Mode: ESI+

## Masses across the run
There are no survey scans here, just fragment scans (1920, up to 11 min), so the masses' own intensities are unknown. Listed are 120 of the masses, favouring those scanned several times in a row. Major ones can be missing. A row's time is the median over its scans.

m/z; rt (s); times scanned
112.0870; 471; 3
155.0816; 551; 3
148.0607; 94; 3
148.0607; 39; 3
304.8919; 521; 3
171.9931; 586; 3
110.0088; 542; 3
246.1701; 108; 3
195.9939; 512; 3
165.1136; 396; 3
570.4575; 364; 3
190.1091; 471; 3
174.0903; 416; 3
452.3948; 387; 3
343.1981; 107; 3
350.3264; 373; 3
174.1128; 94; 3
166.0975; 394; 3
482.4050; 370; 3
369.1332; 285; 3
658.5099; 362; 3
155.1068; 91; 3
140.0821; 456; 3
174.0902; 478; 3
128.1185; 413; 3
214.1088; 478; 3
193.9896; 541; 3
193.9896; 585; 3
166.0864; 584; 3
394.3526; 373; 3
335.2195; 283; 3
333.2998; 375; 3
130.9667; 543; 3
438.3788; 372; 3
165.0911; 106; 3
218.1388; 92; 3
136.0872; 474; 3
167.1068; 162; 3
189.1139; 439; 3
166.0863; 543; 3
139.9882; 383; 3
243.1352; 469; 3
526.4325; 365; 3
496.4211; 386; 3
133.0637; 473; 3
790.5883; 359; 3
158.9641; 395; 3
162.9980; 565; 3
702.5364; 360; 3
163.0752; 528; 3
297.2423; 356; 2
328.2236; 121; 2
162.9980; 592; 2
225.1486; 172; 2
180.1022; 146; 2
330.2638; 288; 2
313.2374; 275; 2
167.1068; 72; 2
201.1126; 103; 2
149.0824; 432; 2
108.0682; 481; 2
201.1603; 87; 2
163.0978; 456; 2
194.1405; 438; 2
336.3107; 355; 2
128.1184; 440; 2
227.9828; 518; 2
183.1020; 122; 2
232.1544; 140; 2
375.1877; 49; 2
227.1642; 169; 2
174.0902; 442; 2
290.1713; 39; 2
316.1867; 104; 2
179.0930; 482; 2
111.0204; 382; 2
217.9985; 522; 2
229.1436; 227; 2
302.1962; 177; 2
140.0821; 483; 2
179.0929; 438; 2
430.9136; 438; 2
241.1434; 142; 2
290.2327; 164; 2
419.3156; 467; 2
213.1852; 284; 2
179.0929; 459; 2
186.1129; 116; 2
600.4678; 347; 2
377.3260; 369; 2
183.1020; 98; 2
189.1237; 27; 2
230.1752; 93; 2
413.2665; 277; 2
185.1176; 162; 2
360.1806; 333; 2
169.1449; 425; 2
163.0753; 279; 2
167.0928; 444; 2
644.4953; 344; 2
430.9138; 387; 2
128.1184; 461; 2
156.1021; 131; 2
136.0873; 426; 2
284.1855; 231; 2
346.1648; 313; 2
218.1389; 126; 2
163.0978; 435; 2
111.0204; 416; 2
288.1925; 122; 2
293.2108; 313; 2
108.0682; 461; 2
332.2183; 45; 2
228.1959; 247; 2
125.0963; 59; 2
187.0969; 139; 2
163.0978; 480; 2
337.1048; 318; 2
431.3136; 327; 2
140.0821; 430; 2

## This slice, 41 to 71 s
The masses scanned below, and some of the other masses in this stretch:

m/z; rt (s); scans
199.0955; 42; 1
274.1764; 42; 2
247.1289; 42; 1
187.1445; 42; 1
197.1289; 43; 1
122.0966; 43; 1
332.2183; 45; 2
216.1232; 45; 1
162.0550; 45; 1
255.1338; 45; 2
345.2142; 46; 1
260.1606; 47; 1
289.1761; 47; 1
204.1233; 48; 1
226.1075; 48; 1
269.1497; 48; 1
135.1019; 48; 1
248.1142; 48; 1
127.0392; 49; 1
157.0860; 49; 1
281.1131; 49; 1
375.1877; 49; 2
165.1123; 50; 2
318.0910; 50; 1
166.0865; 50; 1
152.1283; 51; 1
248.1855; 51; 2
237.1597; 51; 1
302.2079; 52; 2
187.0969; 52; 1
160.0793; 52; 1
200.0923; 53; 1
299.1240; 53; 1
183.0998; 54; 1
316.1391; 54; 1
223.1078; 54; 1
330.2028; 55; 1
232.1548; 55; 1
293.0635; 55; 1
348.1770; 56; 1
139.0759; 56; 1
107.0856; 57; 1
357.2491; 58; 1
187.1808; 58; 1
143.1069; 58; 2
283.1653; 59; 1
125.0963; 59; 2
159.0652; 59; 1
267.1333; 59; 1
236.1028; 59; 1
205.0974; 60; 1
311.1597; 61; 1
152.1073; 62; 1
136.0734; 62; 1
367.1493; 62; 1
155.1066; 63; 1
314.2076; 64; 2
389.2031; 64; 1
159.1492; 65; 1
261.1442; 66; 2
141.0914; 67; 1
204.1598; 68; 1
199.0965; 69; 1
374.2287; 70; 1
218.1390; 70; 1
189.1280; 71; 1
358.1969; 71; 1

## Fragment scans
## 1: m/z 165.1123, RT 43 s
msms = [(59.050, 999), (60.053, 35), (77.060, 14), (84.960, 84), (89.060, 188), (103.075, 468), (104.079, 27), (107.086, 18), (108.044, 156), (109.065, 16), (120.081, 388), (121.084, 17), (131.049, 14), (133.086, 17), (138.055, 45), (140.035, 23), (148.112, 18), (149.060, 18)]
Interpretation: Small ions: 120.081 C8H10N+, 103.075 C5H11O2+, 89.060 C4H9O2+, 59.050 C3H7O+. Possible markers: 120.081 (phenylalanine immonium), 89.060 (polyethylene glycol unit). Formula: undetermined. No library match.

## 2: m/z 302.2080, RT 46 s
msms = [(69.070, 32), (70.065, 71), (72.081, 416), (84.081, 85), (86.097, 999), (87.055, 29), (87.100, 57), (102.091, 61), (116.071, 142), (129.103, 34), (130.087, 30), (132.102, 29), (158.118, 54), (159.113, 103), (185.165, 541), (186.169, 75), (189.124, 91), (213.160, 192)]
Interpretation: [M+H]+ of C14H27N3O4; a weak lead is Ile-Val-Ala, CCC(C)C(N)C(=O)NC(C(=O)NC(C)C(=O)O)C(C)C or something close to it.
Peak assignments: 213.160 C11H21N2O2+ loss of C3H7NO2; 189.124 C8H17N2O3+; 185.165 C10H21N2O+; 159.113 C7H15N2O2+; 158.118 C8H16NO2+; 116.071 C5H10NO2+; 102.091 C5H12NO+; 86.097 C5H12N+; 84.081 C5H10N+; 72.081 C4H10N+; 70.065 C4H8N+
Candidates for C14H27N3O4 [M+H]+, with the chance of each: Ile-Val-Ala, CCC(C)C(N)C(=O)NC(C(=O)NC(C)C(=O)O)C(C)C 0.24; Val-Ile-Ala, CCC(C)C(NC(=O)C(N)C(C)C)C(=O)NC(C)C(=O)O 0.04; Leu-Val-Ala, CC(C)CC(N)C(=O)NC(C(=O)NC(C)C(=O)O)C(C)C 0.03; other 0.69

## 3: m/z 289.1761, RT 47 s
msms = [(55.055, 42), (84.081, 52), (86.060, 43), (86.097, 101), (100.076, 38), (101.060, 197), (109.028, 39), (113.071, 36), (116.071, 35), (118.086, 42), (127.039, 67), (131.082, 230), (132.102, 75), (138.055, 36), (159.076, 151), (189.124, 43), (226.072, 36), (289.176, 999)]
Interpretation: Composition C13H25N2O5+; not identified further. Likely class: Carboxylic acids and derivatives.
Peak assignments: 289.176 C13H25N2O5+ (precursor); 189.124 C8H17N2O3+; 159.076 C6H11N2O3+; 138.055 C7H8NO2+; 132.102 C6H14NO2+; 131.082 C5H11N2O2+; 127.039 C6H7O3+; 118.086 C5H12NO2+; 116.071 C5H10NO2+; 113.071 C5H9N2O+; 109.028 C6H5O2+; 101.060 C5H9O2+; 100.076 C5H10NO+; 86.097 C5H12N+; 86.060 C4H8NO+; 84.081 C5H10N+; 55.055 C4H7+

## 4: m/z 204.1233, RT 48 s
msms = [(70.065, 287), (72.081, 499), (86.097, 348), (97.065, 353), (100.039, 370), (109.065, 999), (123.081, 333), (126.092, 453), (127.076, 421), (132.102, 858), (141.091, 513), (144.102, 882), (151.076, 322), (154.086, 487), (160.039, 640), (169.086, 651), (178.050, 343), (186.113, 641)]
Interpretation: Composition C9H18NO4+; not identified further.
Peak assignments: 186.113 C9H16NO3+ loss of H2O; 169.086 C9H13O3+ loss of H2O + NH3; 154.086 C8H12NO2+; 151.076 C9H11O2+ loss of 2 H2O + NH3; 144.102 C7H14NO2+ loss of C2H4O2; 141.091 C8H13O2+ loss of CH5NO2; 132.102 C6H14NO2+ loss of C3H4O2; 127.076 C7H11O2+ loss of C2H7NO2; 126.092 C7H12NO+ loss of C2H6O3; 123.081 C8H11O+; 109.065 C7H9O+; 100.039 C4H6NO2+; 97.065 C6H9O+; 86.097 C5H12N+; 72.081 C4H10N+; 70.065 C4H8N+

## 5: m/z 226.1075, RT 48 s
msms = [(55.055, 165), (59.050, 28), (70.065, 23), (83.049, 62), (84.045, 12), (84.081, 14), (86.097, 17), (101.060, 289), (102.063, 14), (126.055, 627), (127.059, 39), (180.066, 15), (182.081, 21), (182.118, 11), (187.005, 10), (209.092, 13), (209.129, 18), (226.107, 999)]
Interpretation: Ion C11H16NO4+, likely [M+H]+ of C11H15NO4; structure open.
Peak assignments: 226.107 C11H16NO4+ (precursor); 126.055 C6H8NO2+; 101.060 C5H9O2+; 83.049 C5H7O+; 59.050 C3H7O+; 55.055 C4H7+
Candidates for C11H15NO4 [M+H]+, with the chance of each: 5-(3-hydroxy-2-methyl-4-oxo-1-pyridinyl)pentanoic acid, Cc1c(O)c(=O)ccn1CCCCC(=O)O 0.17; Cc1cc(O)cc(=O)n1CCCCC(=O)O (in silico) 0.06; other 0.77

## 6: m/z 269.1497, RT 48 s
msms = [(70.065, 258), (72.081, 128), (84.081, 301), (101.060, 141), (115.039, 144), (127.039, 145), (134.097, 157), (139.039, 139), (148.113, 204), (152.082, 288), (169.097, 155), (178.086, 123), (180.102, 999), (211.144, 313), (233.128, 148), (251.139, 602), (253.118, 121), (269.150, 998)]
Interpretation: Ion formula probably C13H21N2O4+.
Peak assignments: 269.150 C13H21N2O4+ (precursor); 253.118 C12H17N2O4+ loss of CH4; 251.139 C13H19N2O3+ loss of H2O; 233.128 C13H17N2O2+ loss of 2 H2O; 211.144 C11H19N2O2+ loss of C2H2O2; 180.102 C10H14NO2+ loss of C3H7NO2; 178.086 C10H12NO2+ loss of C3H9NO2; 169.097 C8H13N2O2+; 148.113 C10H14N+; 139.039 C7H7O3+; 134.097 C9H12N+; 127.039 C6H7O3+; 115.039 C5H7O3+; 101.060 C5H9O2+; 84.081 C5H10N+; 72.081 C4H10N+; 70.065 C4H8N+

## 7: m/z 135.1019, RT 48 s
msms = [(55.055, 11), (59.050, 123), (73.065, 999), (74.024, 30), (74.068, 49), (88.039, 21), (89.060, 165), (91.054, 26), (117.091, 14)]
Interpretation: Composition C6H15O3+; not identified further. Likely class: Organooxygen compounds.
Peak assignments: 89.060 C4H9O2+ loss of C2H6O; 73.065 C4H9O+ loss of C2H6O2; 59.050 C3H7O+ loss of C3H8O2

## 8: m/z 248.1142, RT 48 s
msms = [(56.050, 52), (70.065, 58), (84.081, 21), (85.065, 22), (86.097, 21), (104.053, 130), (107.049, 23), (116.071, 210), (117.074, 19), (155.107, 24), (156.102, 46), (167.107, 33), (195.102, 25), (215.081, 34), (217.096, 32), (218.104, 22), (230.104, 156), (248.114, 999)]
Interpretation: Ion C11H14N5O2+, likely [M+H]+ of C11H13N5O2; structure open. A better scan would help confirm this.
Peak assignments: 248.114 C11H14N5O2+ (precursor); 230.104 C11H12N5O+ loss of H2O; 218.104 C10H12N5O+ loss of CH2O; 217.096 C10H11N5O+•; 215.081 C10H9N5O+•; 116.071 C5H10NO2+; 107.049 C7H7O+; 85.065 C5H9O+; 84.081 C5H10N+; 70.065 C4H8N+; 56.050 C3H6N+

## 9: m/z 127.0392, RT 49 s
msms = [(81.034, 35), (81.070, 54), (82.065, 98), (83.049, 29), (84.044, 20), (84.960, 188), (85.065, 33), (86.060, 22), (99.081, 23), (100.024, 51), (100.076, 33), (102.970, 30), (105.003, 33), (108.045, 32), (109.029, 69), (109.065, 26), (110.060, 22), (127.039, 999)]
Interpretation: Ion formula probably C6H7O3+. A better scan would help confirm this.

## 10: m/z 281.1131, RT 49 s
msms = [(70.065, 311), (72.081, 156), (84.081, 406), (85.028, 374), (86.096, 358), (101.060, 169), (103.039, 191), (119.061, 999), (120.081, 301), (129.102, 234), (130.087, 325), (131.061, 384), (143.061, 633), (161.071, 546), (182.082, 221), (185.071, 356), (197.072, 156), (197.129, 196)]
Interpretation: Ion C13H17N2O5+, likely [M+H]+ of C13H16N2O5; structure open.
Peak assignments: 197.129 C10H17N2O2+ loss of C3O3; 197.072 C12H9N2O+; 185.071 C11H9N2O+; 182.082 C9H12NO3+ loss of C4H5NO2; 161.071 C9H9N2O+; 143.061 C9H7N2+; 131.061 C8H7N2+; 130.087 C6H12NO2+; 129.102 C6H13N2O+; 120.081 C8H10N+; 119.061 C7H7N2+; 103.039 C4H7O3+; 101.060 C5H9O2+; 86.096 C5H12N+; 85.028 C4H5O2+; 84.081 C5H10N+; 72.081 C4H10N+; 70.065 C4H8N+
Candidates for C13H16N2O5 [M+H]+, with the chance of each: N#Cc1ccc(NC2OC(CO)C(O)C(O)C2O)cc1 (in silico) 0.13; other 0.87

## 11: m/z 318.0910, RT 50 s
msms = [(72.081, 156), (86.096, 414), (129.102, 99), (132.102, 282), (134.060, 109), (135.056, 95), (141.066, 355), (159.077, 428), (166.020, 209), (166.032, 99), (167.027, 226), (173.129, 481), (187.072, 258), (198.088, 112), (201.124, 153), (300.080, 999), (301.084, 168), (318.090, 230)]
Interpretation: Ion C15H16N3O3S+, likely [M+H]+ of C15H15N3O3S; structure open.
Peak assignments: 318.090 C15H16N3O3S+ (precursor); 300.080 C15H14N3O2S+ loss of H2O; 198.088 C8H12N3O3+; 167.027 C7H7N2OS+; 166.032 C8H8NOS+; 166.020 C7H6N2OS+•; 159.077 C6H11N2O3+; 141.066 C6H9N2O2+; 135.056 C7H7N2O+; 134.060 C8H8NO+; 72.081 C4H10N+

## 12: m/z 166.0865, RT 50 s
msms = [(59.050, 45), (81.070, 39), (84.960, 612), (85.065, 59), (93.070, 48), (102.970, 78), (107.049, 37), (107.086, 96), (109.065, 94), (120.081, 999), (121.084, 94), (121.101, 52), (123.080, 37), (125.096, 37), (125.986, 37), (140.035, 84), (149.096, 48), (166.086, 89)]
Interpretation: Composition C9H12NO2+; not identified further. Possibly formed in the source.
Peak assignments: 166.086 C9H12NO2+ (precursor); 120.081 C8H10N+ loss of CH2O2; 109.065 C7H9O+ loss of C2H3NO; 107.086 C8H11+ loss of CHNO2; 93.070 C7H9+ loss of C2H3NO2; 85.065 C5H9O+ loss of C4H3NO; 59.050 C3H7O+

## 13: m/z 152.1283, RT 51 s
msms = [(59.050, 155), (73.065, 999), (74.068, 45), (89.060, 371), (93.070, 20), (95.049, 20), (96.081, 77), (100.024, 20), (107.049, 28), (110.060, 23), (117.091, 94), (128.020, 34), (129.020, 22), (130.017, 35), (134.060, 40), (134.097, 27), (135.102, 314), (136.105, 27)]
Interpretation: Tentatively 2-(2-Ethoxyethoxy)ethanol, CCOCCOCCO (C6H14O3, [M+NH4]+). Likely class: Organooxygen compounds.
Peak assignments: 135.102 C6H15O3+ loss of NH3; 117.091 C6H13O2+ loss of H2O + NH3; 89.060 C4H9O2+; 73.065 C4H9O+; 59.050 C3H7O+
Candidates for C6H14O3 [M+NH4]+, with the chance of each: 2-(2-Ethoxyethoxy)ethanol, CCOCCOCCO 0.70; other 0.30

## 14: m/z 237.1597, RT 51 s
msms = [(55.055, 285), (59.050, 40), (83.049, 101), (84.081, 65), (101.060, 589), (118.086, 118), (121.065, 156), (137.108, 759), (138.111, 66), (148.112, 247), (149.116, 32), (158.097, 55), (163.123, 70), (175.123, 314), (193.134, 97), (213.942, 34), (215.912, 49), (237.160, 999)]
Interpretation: Ion formula probably C13H21N2O2+.
Peak assignments: 237.160 C13H21N2O2+ (precursor); 193.134 C11H17N2O+ loss of C2H4O; 175.123 C11H15N2+ loss of C2H6O2; 163.123 C10H15N2+ loss of C3H6O2; 158.097 C11H12N+; 148.112 C10H14N+ loss of C3H7NO2; 137.108 C8H13N2+; 121.065 C8H9O+; 118.086 C5H12NO2+; 101.060 C5H9O2+; 84.081 C5H10N+; 83.049 C5H7O+; 59.050 C3H7O+; 55.055 C4H7+

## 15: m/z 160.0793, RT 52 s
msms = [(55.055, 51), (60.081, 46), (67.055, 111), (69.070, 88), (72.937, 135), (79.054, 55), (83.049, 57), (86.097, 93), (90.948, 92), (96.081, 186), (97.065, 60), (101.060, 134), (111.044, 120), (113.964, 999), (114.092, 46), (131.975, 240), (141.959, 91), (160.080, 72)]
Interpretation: Ion formula probably C7H14NOS+. The call may need more than this one scan. Much of the strong signal is not assigned to this ion.

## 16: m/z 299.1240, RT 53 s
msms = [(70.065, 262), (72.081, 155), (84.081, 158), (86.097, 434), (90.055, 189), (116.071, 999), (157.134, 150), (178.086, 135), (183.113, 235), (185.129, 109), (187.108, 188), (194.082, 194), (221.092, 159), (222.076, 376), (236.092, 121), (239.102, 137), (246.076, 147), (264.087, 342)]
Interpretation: Ion formula probably C13H19N2O6+.
Peak assignments: 264.087 C13H14NO5+ loss of H2O + NH3; 246.076 C13H12NO4+ loss of 2 H2O + NH3; 239.102 C11H15N2O4+ loss of C2H4O2; 236.092 C12H14NO4+ loss of CH5NO2; 222.076 C11H12NO4+ loss of C2H7NO2; 221.092 C11H13N2O3+ loss of C2H6O3; 194.082 C10H12NO3+; 187.108 C8H15N2O3+; 185.129 C9H17N2O2+; 183.113 C9H15N2O2+; 178.086 C10H12NO2+; 116.071 C5H10NO2+; 90.055 C3H8NO2+; 86.097 C5H12N+; 84.081 C5H10N+; 72.081 C4H10N+; 70.065 C4H8N+
Candidates for C13H15NO6 [M+NH4]+, with the chance of each: O=C(O)CCc1cc(O)c2n(c1=O)C(C(=O)O)CCC2 0.16; other 0.84

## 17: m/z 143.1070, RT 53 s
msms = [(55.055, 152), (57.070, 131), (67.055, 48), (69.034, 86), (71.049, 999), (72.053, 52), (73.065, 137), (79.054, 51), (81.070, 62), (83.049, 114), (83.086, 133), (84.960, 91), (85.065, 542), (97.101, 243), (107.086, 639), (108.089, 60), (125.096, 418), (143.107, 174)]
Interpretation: Composition C8H15O2+; not identified further.
Peak assignments: 143.107 C8H15O2+ (precursor); 125.096 C8H13O+ loss of H2O; 107.086 C8H11+ loss of 2 H2O; 97.101 C7H13+ loss of CH2O2; 85.065 C5H9O+ loss of C3H6O; 83.086 C6H11+ loss of C2H4O2; 83.049 C5H7O+ loss of C3H8O; 81.070 C6H9+ loss of C2H6O2; 79.054 C6H7+; 73.065 C4H9O+ loss of C4H6O; 71.049 C4H7O+ loss of C4H8O; 69.034 C4H5O+ loss of C4H10O; 67.055 C5H7+ loss of C3H8O2; 57.070 C4H9+ loss of C4H6O2; 55.055 C4H7+ loss of C4H8O2

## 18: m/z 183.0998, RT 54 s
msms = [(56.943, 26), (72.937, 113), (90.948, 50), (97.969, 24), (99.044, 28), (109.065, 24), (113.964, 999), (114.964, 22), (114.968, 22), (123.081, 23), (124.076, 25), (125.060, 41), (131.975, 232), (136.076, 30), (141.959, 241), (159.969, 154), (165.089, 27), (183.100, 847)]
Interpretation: Reads as inorganic or metal-containing ion.

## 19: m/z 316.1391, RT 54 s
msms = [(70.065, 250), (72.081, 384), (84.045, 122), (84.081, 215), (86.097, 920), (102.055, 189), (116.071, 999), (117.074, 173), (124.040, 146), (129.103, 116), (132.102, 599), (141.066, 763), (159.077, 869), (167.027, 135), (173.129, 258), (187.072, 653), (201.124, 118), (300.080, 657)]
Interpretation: Ion formula probably C14H22NO7+. A better scan would help confirm this.

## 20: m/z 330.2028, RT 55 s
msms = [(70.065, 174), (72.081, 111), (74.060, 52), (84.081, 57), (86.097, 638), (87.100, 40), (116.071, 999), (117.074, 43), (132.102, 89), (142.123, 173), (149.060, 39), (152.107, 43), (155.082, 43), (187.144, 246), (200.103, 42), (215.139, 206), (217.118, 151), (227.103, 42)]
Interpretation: [M+H]+ of C15H27N3O5; a weak lead is Ile-Thr-Pro, CCC(C)C(N)C(=O)NC(C(=O)N1CCCC1C(=O)O)C(C)O or something close to it. Likely class: Carboxylic acids and derivatives.
Peak assignments: 227.103 C10H15N2O4+; 217.118 C9H17N2O4+; 215.139 C10H19N2O3+; 200.103 C8H14N3O3+; 187.144 C9H19N2O2+; 155.082 C7H11N2O2+; 152.107 C9H14NO+; 142.123 C8H16NO+; 132.102 C6H14NO2+; 116.071 C5H10NO2+; 86.097 C5H12N+; 84.081 C5H10N+; 74.060 C3H8NO+; 72.081 C4H10N+; 70.065 C4H8N+
Candidates for C15H27N3O5 [M+H]+, with the chance of each: Ile-Thr-Pro, CCC(C)C(N)C(=O)NC(C(=O)N1CCCC1C(=O)O)C(C)O 0.09; Leu-Thr-Pro, CC(C)CC(N)C(=O)NC(C(=O)N1CCCC1C(=O)O)C(C)O 0.07; other 0.84

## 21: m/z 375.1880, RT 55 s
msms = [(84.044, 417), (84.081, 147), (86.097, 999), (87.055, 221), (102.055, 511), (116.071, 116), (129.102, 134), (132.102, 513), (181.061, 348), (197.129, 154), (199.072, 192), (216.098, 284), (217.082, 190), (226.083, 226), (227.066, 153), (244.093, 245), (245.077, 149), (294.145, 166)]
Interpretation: Ion C15H27N4O7+, likely [M+H]+ of C15H26N4O7; structure open.
Peak assignments: 294.145 C14H20N3O4+; 245.077 C9H13N2O6+; 244.093 C9H14N3O5+; 227.066 C9H11N2O5+; 226.083 C9H12N3O4+; 217.082 C8H13N2O5+; 216.098 C8H14N3O4+; 199.072 C8H11N2O4+; 197.129 C10H17N2O2+; 181.061 C8H9N2O3+; 132.102 C6H14NO2+; 129.102 C6H13N2O+; 116.071 C5H10NO2+; 102.055 C4H8NO2+; 87.055 C3H7N2O+; 86.097 C5H12N+; 84.081 C5H10N+; 84.044 C4H6NO+
Candidates for C15H26N4O7 [M+H]+, with the chance of each: Asn-Glu-Ile, CCC(C)C(NC(=O)C(CCC(=O)O)NC(=O)C(N)CC(N)=O)C(=O)O 0.09; Asn-Glu-Leu, CC(C)CC(NC(=O)C(CCC(=O)O)NC(=O)C(N)CC(N)=O)C(=O)O 0.06; other 0.85

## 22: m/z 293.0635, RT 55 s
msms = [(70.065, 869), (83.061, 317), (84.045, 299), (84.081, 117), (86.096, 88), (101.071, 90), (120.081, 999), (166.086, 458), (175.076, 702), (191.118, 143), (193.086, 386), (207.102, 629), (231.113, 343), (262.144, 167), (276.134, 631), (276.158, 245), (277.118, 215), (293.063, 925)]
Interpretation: Small ions: 101.071 C4H9N2O+, 86.096 C5H12N+, 84.081 C5H10N+, 84.045 C4H6NO+, 83.061 C4H7N2+, 70.065 C4H8N+. Possible markers: 84.045 (glutamate or glutamine fragment), 70.065 (proline immonium). Formula: undetermined. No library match.

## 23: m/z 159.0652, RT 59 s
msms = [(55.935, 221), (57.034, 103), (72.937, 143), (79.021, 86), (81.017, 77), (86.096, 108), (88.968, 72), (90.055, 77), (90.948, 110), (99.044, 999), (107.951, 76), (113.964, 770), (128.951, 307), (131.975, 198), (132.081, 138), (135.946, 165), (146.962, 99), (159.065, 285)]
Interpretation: Losses from the precursor: C2H4O2 to 99.044. Small ions: 99.044 C5H7O2+, 90.055 C3H8NO2+, 57.034 C3H5O+. Formula: undetermined. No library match.

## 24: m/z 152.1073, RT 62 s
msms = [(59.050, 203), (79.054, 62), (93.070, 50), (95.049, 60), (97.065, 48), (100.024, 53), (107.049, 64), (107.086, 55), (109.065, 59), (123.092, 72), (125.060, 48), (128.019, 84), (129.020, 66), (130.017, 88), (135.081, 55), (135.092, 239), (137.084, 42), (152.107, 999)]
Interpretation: Ion formula probably C9H14NO+.
Peak assignments: 152.107 C9H14NO+ (precursor); 137.084 C8H11NO+•; 135.081 C9H11O+ loss of NH3; 109.065 C7H9O+ loss of C2H5N; 107.086 C8H11+ loss of CH3NO; 107.049 C7H7O+ loss of C2H7N; 97.065 C6H9O+ loss of C3H5N; 95.049 C6H7O+ loss of C3H7N; 93.070 C7H9+ loss of C2H5NO; 79.054 C6H7+ loss of C3H7NO; 59.050 C3H7O+ loss of C6H7N

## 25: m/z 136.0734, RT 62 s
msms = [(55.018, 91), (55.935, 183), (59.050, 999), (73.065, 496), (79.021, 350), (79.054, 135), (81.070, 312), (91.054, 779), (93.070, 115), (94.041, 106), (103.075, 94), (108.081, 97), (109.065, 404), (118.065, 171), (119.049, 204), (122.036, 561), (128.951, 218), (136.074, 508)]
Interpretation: Small ions: 103.075 C5H11O2+, 81.070 C6H9+, 73.065 C4H9O+, 59.050 C3H7O+, 55.018 C3H3O+. Formula: undetermined. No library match.

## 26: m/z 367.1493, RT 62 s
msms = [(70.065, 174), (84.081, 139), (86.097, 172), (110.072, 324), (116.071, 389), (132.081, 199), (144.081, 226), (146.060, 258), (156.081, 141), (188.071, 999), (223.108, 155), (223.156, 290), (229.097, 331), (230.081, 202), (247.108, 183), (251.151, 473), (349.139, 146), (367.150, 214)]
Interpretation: [M+H]+ of C17H22N2O7; a weak lead is 1-beta-D-Glucopyranosyl-L-tryptophan, NC(Cc1cn(C2OC(CO)C(O)C(O)C2O)c2ccccc12)C(=O)O or something close to it.
Peak assignments: 367.150 C17H23N2O7+ (precursor); 349.139 C17H21N2O6+ loss of H2O; 247.108 C13H15N2O3+; 230.081 C13H12NO3+; 229.097 C13H13N2O2+; 223.108 C11H15N2O3+; 188.071 C11H10NO2+; 156.081 C11H10N+; 146.060 C9H8NO+; 144.081 C10H10N+; 132.081 C9H10N+; 116.071 C5H10NO2+; 86.097 C5H12N+; 84.081 C5H10N+; 70.065 C4H8N+
Candidates for C17H22N2O7 [M+H]+, with the chance of each: 1-beta-D-Glucopyranosyl-L-tryptophan, NC(Cc1cn(C2OC(CO)C(O)C(O)C2O)c2ccccc12)C(=O)O 0.16; Tryptophan 2-C-mannoside, NC(Cc1c(C2OC(CO)C(O)C(O)C2O)[nH]c2ccccc12)C(=O)O 0.04; other 0.80

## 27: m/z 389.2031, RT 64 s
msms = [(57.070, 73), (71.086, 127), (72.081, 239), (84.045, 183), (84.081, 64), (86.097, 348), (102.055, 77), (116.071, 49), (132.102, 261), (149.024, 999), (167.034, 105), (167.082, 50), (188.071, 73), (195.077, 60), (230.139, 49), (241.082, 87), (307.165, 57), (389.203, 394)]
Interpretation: Ion C16H29N4O7+, likely [M+H]+ of C16H28N4O7; structure open.
Peak assignments: 389.203 C16H29N4O7+ (precursor); 241.082 C10H13N2O5+; 230.139 C11H20NO4+; 195.077 C9H11N2O3+; 188.071 C11H10NO2+; 167.082 C8H11N2O2+; 167.034 C8H7O4+; 149.024 C8H5O3+; 132.102 C6H14NO2+; 116.071 C5H10NO2+; 102.055 C4H8NO2+; 86.097 C5H12N+; 84.081 C5H10N+; 84.045 C4H6NO+; 72.081 C4H10N+; 71.086 C5H11+; 57.070 C4H9+

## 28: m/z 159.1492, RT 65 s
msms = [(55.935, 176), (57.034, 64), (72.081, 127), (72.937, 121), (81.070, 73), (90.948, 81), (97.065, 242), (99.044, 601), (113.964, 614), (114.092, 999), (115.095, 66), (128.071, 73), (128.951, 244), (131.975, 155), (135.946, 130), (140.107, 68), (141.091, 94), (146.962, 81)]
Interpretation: Ion C8H19N2O+, likely [M+H]+ of C8H18N2O; structure open. Much of the strong signal is not assigned to this ion.

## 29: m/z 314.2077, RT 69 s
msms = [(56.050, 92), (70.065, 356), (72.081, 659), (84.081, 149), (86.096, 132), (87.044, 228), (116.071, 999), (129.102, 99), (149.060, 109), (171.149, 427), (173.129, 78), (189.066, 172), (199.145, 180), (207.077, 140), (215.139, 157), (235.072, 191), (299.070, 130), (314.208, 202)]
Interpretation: [M+H]+ of C15H27N3O4; a weak lead is Val-Val-Pro, CC(C)C(N)C(=O)NC(C(=O)N1CCCC1C(=O)O)C(C)C or something close to it. Likely class: Carboxylic acids and derivatives.
Peak assignments: 314.208 C15H28N3O4+ (precursor); 215.139 C10H19N2O3+ loss of C5H9NO; 199.145 C10H19N2O2+; 173.129 C8H17N2O2+; 171.149 C9H19N2O+; 149.060 C9H9O2+; 129.102 C6H13N2O+; 116.071 C5H10NO2+; 87.044 C4H7O2+; 86.096 C5H12N+; 84.081 C5H10N+; 72.081 C4H10N+; 70.065 C4H8N+; 56.050 C3H6N+

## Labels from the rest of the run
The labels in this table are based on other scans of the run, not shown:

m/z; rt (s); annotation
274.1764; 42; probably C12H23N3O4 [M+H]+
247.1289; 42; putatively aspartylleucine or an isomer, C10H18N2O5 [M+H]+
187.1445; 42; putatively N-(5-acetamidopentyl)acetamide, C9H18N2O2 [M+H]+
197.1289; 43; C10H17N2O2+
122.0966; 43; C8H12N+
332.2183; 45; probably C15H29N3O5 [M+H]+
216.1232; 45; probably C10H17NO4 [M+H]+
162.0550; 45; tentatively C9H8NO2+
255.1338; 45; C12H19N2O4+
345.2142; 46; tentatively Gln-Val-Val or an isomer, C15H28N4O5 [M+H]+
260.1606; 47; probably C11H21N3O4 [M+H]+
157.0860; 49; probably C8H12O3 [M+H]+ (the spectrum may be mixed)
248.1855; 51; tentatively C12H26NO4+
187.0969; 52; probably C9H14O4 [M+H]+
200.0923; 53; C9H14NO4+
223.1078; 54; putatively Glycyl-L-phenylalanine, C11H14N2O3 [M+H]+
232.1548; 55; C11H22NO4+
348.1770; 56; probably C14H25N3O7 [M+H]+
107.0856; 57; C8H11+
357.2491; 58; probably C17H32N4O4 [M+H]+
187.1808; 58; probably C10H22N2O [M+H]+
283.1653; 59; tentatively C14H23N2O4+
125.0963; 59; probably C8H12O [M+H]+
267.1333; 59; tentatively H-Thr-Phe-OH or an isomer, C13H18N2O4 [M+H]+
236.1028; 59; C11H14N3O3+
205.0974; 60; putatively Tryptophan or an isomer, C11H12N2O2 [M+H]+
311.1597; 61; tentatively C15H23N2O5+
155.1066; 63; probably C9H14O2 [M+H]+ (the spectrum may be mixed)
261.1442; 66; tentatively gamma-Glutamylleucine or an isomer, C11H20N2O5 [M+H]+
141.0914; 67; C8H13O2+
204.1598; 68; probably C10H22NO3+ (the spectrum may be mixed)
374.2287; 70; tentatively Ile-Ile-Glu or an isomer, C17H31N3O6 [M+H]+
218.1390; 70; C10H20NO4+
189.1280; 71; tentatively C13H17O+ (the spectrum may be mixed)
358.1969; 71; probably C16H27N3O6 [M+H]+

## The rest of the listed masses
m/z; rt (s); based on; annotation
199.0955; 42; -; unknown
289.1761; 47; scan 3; C13H25N2O5+
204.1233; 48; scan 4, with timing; probably [M+NH4]+ of the molecule that gives 187.0969 (C9H14O4)
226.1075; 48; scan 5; probably C11H15NO4 [M+H]+
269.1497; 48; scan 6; tentatively C13H21N2O4+
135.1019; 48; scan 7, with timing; probably [M+H]+ of the molecule that gives 152.1283 (tentatively 2-(2-Ethoxyethoxy)ethanol), usually a lab contaminant
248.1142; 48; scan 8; probably C11H13N5O2 [M+H]+
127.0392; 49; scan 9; tentatively C6H7O3+
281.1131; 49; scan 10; probably C13H16N2O5 [M+H]+
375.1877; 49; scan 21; probably C15H26N4O7 [M+H]+
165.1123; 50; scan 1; unknown
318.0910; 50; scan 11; probably C15H15N3O3S [M+H]+
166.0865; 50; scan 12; C9H12NO2+
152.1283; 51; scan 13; tentatively 2-(2-Ethoxyethoxy)ethanol, C6H14O3 [M+NH4]+, usually a lab contaminant
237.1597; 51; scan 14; tentatively C13H21N2O2+
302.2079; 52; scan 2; tentatively Ile-Val-Ala or an isomer, C14H27N3O4 [M+H]+
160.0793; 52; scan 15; tentatively C7H14NOS+ (the spectrum may be mixed)
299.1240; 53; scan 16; tentatively C13H19N2O6+
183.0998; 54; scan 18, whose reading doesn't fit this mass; unknown
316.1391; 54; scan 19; tentatively C14H22NO7+
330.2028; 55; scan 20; tentatively Ile-Thr-Pro or an isomer, C15H27N3O5 [M+H]+
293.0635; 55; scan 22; unknown
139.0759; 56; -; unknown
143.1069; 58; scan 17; C8H15O2+
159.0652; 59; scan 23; unknown
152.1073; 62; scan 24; tentatively C9H14NO+
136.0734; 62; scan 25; unknown
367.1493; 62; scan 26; tentatively 1-beta-D-Glucopyranosyl-L-tryptophan or an isomer, C17H22N2O7 [M+H]+
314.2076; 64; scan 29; tentatively Val-Val-Pro or an isomer, C15H27N3O4 [M+H]+
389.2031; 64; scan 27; probably C16H28N4O7 [M+H]+
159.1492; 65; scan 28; probably C8H18N2O [M+H]+ (the spectrum may be mixed)
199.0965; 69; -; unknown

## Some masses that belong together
- At 51 s, 2 masses probably come from one molecule, tentatively 2-(2-Ethoxyethoxy)ethanol (C6H14O3), usually a lab contaminant: 152.1283 [M+NH4]+ and 135.1019 [M+H]+.
- At 52 s, 2 masses probably come from one molecule, C9H14O4: 187.0969 [M+H]+ and 204.1233 [M+NH4]+.